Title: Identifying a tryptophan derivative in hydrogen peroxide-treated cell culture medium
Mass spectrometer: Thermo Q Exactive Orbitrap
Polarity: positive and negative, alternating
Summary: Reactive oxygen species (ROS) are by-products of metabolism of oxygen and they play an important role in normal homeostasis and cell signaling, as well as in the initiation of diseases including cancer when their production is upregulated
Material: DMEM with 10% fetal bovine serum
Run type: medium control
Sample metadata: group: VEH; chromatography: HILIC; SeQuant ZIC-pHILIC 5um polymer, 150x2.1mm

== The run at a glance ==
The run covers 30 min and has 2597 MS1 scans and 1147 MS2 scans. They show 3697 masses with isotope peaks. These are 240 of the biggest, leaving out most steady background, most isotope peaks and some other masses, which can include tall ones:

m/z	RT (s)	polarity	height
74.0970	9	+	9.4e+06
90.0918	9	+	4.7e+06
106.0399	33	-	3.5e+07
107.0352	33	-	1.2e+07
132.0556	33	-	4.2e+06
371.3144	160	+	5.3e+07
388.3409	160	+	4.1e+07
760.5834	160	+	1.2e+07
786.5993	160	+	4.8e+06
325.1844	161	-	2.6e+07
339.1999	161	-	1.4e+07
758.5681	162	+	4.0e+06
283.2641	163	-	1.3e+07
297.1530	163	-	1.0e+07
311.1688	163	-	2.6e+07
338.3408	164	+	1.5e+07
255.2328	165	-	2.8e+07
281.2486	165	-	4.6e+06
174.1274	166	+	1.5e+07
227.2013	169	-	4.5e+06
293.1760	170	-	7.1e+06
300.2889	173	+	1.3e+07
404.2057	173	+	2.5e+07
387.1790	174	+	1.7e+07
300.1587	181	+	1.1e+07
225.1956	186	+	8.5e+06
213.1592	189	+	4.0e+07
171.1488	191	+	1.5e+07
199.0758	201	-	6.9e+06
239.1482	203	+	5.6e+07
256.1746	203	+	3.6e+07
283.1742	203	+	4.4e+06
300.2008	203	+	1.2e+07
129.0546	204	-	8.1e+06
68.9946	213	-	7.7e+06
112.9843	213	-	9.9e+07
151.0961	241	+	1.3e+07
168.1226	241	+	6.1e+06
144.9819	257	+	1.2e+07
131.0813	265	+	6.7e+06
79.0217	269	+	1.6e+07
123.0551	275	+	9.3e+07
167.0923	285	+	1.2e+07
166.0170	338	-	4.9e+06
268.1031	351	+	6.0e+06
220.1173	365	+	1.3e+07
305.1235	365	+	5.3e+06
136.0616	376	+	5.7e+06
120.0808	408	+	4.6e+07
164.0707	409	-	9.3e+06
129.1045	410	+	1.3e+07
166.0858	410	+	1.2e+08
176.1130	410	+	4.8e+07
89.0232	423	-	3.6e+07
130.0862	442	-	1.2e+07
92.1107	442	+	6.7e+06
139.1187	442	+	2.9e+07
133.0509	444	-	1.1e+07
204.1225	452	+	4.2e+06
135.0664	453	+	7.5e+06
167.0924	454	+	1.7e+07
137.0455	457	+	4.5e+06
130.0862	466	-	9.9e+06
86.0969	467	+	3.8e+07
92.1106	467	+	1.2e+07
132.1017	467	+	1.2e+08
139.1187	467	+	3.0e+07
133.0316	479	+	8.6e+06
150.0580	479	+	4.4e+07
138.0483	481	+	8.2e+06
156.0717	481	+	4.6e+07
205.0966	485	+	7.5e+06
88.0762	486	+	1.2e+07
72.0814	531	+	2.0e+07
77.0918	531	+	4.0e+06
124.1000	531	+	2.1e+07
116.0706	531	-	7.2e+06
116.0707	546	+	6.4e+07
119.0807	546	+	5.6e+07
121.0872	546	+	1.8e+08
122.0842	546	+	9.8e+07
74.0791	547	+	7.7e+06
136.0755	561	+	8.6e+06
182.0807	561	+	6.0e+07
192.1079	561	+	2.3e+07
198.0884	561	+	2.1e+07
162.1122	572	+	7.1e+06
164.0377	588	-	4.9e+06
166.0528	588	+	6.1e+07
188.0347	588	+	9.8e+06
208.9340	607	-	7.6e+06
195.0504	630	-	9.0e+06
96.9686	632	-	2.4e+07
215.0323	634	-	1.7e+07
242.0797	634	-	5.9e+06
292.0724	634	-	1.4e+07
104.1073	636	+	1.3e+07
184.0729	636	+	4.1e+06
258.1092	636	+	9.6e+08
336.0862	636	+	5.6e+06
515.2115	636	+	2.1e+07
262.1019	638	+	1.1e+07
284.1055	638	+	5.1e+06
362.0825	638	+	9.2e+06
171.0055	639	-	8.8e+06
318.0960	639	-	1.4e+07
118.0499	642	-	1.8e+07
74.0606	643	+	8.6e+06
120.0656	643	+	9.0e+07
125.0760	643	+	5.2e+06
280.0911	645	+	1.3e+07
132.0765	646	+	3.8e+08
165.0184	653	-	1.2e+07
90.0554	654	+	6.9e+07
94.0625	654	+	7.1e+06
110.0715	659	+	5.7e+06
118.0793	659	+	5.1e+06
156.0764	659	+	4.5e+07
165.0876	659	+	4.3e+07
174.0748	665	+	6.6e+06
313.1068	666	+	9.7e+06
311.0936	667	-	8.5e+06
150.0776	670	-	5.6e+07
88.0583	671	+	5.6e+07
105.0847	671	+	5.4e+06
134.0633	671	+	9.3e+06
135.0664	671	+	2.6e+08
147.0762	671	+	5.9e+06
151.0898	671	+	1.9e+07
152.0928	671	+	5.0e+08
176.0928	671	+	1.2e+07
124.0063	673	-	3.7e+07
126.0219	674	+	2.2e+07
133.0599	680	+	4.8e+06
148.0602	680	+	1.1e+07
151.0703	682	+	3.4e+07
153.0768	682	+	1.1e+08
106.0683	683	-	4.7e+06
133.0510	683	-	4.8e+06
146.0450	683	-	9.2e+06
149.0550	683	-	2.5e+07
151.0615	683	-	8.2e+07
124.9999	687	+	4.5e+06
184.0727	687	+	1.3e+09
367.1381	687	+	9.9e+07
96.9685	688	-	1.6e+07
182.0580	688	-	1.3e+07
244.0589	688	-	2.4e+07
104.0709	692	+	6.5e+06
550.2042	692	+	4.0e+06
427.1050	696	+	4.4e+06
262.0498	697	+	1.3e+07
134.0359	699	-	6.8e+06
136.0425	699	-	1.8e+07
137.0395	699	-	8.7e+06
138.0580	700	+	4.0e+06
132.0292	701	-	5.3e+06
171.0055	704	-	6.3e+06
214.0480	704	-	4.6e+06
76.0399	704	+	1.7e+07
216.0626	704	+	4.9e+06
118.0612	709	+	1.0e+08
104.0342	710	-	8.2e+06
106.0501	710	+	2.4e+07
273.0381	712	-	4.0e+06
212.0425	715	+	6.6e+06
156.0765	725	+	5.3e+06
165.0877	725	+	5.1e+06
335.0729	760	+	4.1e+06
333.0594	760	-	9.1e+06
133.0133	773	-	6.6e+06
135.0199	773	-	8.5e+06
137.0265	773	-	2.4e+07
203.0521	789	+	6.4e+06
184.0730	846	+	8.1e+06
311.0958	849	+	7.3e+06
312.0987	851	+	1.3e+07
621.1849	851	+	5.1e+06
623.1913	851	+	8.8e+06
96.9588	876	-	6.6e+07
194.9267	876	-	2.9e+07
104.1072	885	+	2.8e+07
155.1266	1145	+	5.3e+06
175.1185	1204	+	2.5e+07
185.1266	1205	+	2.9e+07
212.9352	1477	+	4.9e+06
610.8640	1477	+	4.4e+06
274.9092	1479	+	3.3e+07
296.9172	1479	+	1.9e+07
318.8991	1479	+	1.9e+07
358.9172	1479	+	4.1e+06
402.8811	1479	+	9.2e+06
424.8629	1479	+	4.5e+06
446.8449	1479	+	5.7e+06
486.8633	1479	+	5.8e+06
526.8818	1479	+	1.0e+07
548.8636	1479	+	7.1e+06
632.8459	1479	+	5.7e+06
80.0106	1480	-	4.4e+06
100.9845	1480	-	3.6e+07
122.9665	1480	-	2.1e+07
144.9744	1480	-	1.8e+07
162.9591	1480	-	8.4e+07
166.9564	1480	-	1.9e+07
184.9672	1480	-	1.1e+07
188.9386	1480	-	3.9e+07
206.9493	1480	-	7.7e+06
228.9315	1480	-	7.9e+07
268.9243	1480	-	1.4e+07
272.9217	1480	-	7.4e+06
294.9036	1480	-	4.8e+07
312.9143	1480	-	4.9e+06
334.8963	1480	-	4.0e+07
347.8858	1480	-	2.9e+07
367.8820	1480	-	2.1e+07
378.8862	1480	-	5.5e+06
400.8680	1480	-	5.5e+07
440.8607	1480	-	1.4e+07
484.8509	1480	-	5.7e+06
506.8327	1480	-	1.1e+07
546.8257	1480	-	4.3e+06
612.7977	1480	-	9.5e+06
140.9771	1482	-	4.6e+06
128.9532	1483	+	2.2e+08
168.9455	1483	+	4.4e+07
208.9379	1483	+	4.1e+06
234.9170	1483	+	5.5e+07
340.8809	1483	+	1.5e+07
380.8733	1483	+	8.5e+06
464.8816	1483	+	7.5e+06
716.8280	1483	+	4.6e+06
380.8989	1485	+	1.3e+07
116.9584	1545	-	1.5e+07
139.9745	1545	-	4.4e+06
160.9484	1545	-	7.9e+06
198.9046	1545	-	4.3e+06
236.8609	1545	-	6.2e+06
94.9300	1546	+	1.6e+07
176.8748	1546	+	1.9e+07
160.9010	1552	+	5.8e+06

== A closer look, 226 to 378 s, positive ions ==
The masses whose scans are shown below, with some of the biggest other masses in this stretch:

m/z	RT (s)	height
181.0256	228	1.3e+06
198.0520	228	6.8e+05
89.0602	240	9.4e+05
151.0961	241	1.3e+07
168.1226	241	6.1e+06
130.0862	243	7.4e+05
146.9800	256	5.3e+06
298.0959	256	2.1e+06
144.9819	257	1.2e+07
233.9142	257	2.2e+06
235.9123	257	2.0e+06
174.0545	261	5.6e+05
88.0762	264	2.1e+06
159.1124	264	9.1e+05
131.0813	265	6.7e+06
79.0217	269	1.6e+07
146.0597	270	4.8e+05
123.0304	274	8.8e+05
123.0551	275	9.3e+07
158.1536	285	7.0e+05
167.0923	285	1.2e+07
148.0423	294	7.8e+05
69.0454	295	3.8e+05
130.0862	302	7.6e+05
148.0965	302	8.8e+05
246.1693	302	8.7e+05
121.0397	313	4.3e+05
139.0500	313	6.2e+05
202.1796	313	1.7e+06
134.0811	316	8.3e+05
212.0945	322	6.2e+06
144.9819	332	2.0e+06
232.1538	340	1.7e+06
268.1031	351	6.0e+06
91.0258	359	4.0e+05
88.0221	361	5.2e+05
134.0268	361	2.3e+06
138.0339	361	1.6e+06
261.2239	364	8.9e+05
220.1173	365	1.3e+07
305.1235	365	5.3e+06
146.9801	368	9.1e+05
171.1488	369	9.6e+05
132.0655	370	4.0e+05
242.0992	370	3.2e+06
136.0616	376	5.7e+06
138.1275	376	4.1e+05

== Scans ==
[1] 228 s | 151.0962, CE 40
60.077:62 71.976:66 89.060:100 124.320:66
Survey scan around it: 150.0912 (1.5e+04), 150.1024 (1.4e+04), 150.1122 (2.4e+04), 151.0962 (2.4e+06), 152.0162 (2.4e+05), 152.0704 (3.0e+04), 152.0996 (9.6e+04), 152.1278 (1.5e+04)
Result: C6H15O4+; most likely C6H14O4 as [M+H]+. No structure assigned. Some main peaks are unassigned, so the spectrum may be mixed.

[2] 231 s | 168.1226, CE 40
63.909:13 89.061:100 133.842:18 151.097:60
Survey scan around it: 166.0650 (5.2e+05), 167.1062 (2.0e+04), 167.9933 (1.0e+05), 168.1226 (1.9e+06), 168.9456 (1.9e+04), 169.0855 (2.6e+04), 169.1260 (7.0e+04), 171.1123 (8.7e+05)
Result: Elutes with scan 1, and the two masses fit one molecule, C6H14O4, as [M+H]+ there and [M+NH4]+ here. That would make the ion C6H18NO4+.
Peak assignments: m/z 89.061 C4H9O2+; m/z 151.097 C6H15O4+ (NH3 lost)
Candidates for C6H14O4 [M+NH4]+, with the chance of each: Triethylene glycol, OCCOCCOCCO 18%; something else 82%

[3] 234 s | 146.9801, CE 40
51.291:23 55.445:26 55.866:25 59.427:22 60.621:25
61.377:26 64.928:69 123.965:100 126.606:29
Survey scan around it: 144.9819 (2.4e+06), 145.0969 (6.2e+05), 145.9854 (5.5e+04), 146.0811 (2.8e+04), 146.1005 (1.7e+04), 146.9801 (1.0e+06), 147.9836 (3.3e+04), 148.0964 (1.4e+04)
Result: Reads as inorganic or metal-containing ion. (p = 0.80)

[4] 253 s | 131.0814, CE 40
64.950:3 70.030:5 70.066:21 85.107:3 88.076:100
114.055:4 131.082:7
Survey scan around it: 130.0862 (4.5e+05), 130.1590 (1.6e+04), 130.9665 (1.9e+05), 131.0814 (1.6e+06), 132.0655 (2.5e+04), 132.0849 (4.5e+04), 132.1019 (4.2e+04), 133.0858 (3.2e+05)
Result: [M+H]+ of C5H10N2O2, probably morpholine-4-carboxamide, NC(=O)N1CCOCC1. (p = 0.72).
Peak assignments: m/z 70.030 C3H4NO+ (C2H7NO lost); m/z 70.066 C4H8N+ (CH3NO2 lost); m/z 88.076 C4H10NO+ (HNCO lost); m/z 131.082 C5H11N2O2+ precursor
Candidates for C5H10N2O2 [M+H]+, with the chance of each: morpholine-4-carboxamide, NC(=O)N1CCOCC1 72%; something else 28%

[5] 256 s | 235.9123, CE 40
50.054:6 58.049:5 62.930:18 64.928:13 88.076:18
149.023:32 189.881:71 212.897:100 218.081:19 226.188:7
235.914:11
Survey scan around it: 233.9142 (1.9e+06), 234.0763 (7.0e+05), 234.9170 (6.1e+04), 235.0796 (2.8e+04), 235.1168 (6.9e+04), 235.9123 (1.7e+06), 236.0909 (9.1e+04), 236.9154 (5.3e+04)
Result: Reads as inorganic or metal-containing ion. (p = 0.80)

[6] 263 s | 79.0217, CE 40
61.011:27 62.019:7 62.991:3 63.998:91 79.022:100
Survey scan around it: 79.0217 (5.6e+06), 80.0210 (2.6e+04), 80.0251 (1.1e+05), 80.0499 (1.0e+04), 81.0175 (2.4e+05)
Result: Ion formula probably C2H7OS+. (p = 0.90).
Peak assignments: m/z 61.011 C2H5S+ (H2O lost); m/z 79.022 C2H7OS+ precursor
Candidates for C2H6OS [M+H]+, with the chance of each: Dimethyl sulfoxide, C[S+](C)[O-] 41%; 2-Mercaptoethanol, OCCS 4%; something else 55%

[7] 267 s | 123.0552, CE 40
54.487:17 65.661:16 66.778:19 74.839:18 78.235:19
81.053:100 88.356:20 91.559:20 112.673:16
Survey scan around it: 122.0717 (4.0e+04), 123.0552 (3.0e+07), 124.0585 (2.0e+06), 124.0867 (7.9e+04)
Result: Ion formula C6H7N2O+; adduct and structure open. A better scan would help confirm this. Some main peaks are unassigned, so the spectrum may be mixed.

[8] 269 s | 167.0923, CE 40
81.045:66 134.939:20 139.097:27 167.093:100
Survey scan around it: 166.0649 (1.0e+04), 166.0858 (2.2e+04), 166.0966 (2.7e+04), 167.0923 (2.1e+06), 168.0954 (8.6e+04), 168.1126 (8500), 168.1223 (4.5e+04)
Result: Tentatively 4-amino-5-formamidomethyl-2-methylpyrimidine, Cc1ncc(CNC=O)c(N)n1 (C7H10N4O, [M+H]+). A better scan would help confirm this. (p = 0.60).
Peak assignments: m/z 81.045 C4H5N2+ (C3H6N2O lost); m/z 139.097 C6H11N4+ (CO lost); m/z 167.093 C7H11N4O+ precursor
Candidates for C7H10N4O [M+H]+, with the chance of each: 4-amino-5-formamidomethyl-2-methylpyrimidine, Cc1ncc(CNC=O)c(N)n1 60%; something else 40%

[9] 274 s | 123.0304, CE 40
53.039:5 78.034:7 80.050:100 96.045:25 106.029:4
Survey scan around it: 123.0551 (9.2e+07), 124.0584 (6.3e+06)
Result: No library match. No confident formula. The spectrum may be mixed.

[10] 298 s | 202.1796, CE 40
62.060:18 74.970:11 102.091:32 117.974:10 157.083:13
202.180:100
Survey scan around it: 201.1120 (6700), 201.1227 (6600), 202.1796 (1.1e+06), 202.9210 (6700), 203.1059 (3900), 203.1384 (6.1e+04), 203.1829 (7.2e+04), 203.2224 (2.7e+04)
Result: [M+H]+ of C11H23NO2, probably 4-Hydroxy-1-(2-hydroxyethyl)-2,2,6,6-tetramethylpiperidine, CC1(C)CC(O)CC(C)(C)N1CCO. (p = 0.77).
Peak assignments: m/z 62.060 C2H8NO+; m/z 102.091 C5H12NO+; m/z 202.180 C11H24NO2+ precursor
Candidates for C11H23NO2 [M+H]+, with the chance of each: 4-Hydroxy-1-(2-hydroxyethyl)-2,2,6,6-tetramethylpiperidine, CC1(C)CC(O)CC(C)(C)N1CCO 77%; something else 23%

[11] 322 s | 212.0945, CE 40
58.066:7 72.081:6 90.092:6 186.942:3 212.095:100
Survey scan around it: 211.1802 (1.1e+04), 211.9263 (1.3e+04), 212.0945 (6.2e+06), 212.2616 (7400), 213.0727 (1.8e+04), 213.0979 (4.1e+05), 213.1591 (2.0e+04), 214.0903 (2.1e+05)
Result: Ion formula probably C7H18NO4S+. (p = 0.76). Class: Organic sulfonic acids and derivatives.
Peak assignments: m/z 58.066 C3H8N+; m/z 72.081 C4H10N+; m/z 90.092 C4H12NO+; m/z 212.095 C7H18NO4S+ precursor
Candidates for C7H17NO4S [M+H]+, with the chance of each: C[N+](C)(CCO)CCCS(=O)(=O)[O-] 28%; CCN(CCO)CCCS(=O)(=O)O (in silico) 3%; something else 69%

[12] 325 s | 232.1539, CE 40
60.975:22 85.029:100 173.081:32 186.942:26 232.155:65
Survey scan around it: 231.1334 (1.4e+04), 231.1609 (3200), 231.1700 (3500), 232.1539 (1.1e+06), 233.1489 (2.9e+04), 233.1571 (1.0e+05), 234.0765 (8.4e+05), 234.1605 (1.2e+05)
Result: Ion formula C11H22NO4+; adduct and structure open. (p = 0.95).
Peak assignments: m/z 85.029 C4H5O2+; m/z 173.081 C8H13O4+ (C3H9N lost); m/z 232.155 C11H22NO4+ precursor

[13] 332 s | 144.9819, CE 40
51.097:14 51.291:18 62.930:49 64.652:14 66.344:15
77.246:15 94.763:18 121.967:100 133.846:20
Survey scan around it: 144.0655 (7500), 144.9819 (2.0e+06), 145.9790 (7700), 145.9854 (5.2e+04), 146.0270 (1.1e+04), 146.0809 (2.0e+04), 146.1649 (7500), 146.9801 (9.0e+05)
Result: Reads as inorganic or metal-containing ion. A better scan would help confirm this. (p = 0.78)

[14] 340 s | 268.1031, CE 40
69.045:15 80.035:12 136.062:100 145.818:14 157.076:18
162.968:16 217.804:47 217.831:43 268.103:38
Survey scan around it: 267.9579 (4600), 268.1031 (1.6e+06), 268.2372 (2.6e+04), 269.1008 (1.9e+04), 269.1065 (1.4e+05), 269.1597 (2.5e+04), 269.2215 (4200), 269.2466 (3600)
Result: [M+H]+ of C10H13N5O4; a weak lead is Adenosine, Nc1ncnc2c1ncn2C1OC(CO)C(O)C1O or something close to it.

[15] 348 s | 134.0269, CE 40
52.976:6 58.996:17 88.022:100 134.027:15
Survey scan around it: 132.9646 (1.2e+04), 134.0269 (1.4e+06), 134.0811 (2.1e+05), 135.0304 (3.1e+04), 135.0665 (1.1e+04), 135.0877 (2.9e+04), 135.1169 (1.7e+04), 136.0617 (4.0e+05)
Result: [M+H]+ of C4H7NO2S, probably Thiazolidine-4-carboxylic acid, O=C(O)C1CSCN1. (p = 0.80). Class: Carboxylic acids and derivatives.
Peak assignments: m/z 58.996 C2H3S+ (C2H5NO2 lost); m/z 88.022 C3H6NS+ (CH2O2 lost); m/z 134.027 C4H8NO2S+ precursor
Candidates for C4H7NO2S [M+H]+, with the chance of each: Thiazolidine-4-carboxylic acid, O=C(O)C1CSCN1 80%; something else 20%

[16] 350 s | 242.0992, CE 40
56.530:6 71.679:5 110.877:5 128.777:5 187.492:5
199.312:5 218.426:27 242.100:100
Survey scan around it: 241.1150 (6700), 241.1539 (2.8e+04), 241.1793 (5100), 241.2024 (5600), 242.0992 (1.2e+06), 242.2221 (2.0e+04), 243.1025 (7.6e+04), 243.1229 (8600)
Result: Ion formula C9H17NNaO5+; adduct and structure open. This ion alone may not settle the call.

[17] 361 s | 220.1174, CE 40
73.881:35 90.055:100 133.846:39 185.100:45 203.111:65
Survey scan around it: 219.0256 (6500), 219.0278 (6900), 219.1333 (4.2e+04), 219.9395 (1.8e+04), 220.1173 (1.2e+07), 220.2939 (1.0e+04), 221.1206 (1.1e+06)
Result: C9H18NO5+; most likely C9H17NO5 as [M+H]+. No structure assigned.

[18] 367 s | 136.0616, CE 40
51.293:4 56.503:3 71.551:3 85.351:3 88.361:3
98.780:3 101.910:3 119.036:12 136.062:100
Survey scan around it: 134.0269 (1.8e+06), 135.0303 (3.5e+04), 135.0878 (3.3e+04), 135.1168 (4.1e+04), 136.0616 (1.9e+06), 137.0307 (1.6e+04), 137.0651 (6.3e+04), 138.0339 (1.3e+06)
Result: Ion formula C5H6N5+; adduct and structure open.

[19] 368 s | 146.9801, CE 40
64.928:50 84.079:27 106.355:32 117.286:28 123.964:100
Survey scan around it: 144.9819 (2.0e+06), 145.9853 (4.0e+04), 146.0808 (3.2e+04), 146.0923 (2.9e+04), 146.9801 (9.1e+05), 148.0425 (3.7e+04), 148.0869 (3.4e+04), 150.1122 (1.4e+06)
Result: Reads as inorganic or metal-containing ion. (p = 0.80)

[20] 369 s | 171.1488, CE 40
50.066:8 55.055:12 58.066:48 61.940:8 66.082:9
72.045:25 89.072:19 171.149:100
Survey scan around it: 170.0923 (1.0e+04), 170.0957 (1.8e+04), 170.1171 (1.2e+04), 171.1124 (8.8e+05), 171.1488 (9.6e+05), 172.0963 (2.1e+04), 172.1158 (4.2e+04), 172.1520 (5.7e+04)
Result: C9H19N2O+; most likely C9H18N2O as [M+H]+. No structure assigned. (p = 0.87).
Peak assignments: m/z 55.055 C4H7+; m/z 58.066 C3H8N+; m/z 72.045 C3H6NO+ (C6H13N lost); m/z 89.072 C3H9N2O+ (C6H10 lost); m/z 171.149 C9H19N2O+ precursor

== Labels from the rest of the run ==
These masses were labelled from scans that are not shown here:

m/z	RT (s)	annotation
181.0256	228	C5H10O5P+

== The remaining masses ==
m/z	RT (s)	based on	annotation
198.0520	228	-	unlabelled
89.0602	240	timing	probably an in-source fragment of the molecule that gives 151.0961 (C6H14O4)
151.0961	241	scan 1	probably C6H14O4 [M+H]+ (the spectrum may be mixed)
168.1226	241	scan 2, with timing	probably [M+NH4]+ of the molecule that gives 151.0961 (C6H14O4)
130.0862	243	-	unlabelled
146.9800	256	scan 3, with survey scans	probably an isotope peak of 144.9819
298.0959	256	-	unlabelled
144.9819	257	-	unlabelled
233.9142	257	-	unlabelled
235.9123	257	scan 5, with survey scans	probably an isotope peak of 233.9142
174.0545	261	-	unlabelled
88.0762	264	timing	probably an in-source fragment of the molecule that gives 131.0813 (likely morpholine-4-carboxamide)
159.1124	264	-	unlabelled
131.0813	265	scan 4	likely morpholine-4-carboxamide, C5H10N2O2 [M+H]+
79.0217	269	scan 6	tentatively C2H7OS+
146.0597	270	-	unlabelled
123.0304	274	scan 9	unlabelled
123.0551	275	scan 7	probably C6H7N2O+ (the spectrum may be mixed)
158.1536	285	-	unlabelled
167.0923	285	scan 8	tentatively 4-amino-5-formamidomethyl-2-methylpyrimidine, C7H10N4O [M+H]+
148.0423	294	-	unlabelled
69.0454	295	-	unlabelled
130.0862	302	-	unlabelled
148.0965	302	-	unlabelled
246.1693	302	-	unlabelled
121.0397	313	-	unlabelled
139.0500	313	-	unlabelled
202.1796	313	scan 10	likely 4-Hydroxy-1-(2-hydroxyethyl)-2,2,6,6-tetramethylpiperidine, C11H23NO2 [M+H]+, usually a lab contaminant
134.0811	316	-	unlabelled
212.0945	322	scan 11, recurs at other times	tentatively C7H18NO4S+ (perhaps background, or a peak's tail)
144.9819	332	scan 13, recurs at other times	probably an inorganic or metal-containing ion (perhaps background, or a peak's tail)
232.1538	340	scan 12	C11H22NO4+
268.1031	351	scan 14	tentatively Adenosine or an isomer, C10H13N5O4 [M+H]+
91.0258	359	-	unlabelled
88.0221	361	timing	probably an in-source fragment of the molecule that gives 134.0268 (likely Thiazolidine-4-carboxylic acid)
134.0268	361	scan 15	likely Thiazolidine-4-carboxylic acid, C4H7NO2S [M+H]+
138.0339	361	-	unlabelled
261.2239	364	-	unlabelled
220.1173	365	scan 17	probably C9H17NO5 [M+H]+
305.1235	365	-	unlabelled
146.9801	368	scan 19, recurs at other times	probably an inorganic or metal-containing ion (perhaps background, or a peak's tail)
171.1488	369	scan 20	probably C9H18N2O [M+H]+
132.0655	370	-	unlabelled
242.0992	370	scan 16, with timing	probably [M+Na]+ of the molecule that gives 220.1173 (C9H17NO5)
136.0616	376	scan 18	probably C5H6N5+
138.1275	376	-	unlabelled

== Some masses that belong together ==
- At 241 s, 3 masses probably come from one molecule, C6H14O4: 151.0961 [M+H]+, 168.1226 [M+NH4]+ and 89.0602 fragment.
- At 265 s, 2 masses probably come from one molecule, likely morpholine-4-carboxamide (C5H10N2O2): 131.0813 [M+H]+ and 88.0762 fragment.
- At 361 s, 2 masses probably come from one molecule, likely Thiazolidine-4-carboxylic acid (C4H7NO2S): 134.0268 [M+H]+ and 88.0221 fragment.
- At 365 s, 2 masses probably come from one molecule, C9H17NO5: 220.1173 [M+H]+ and 242.0992 [M+Na]+.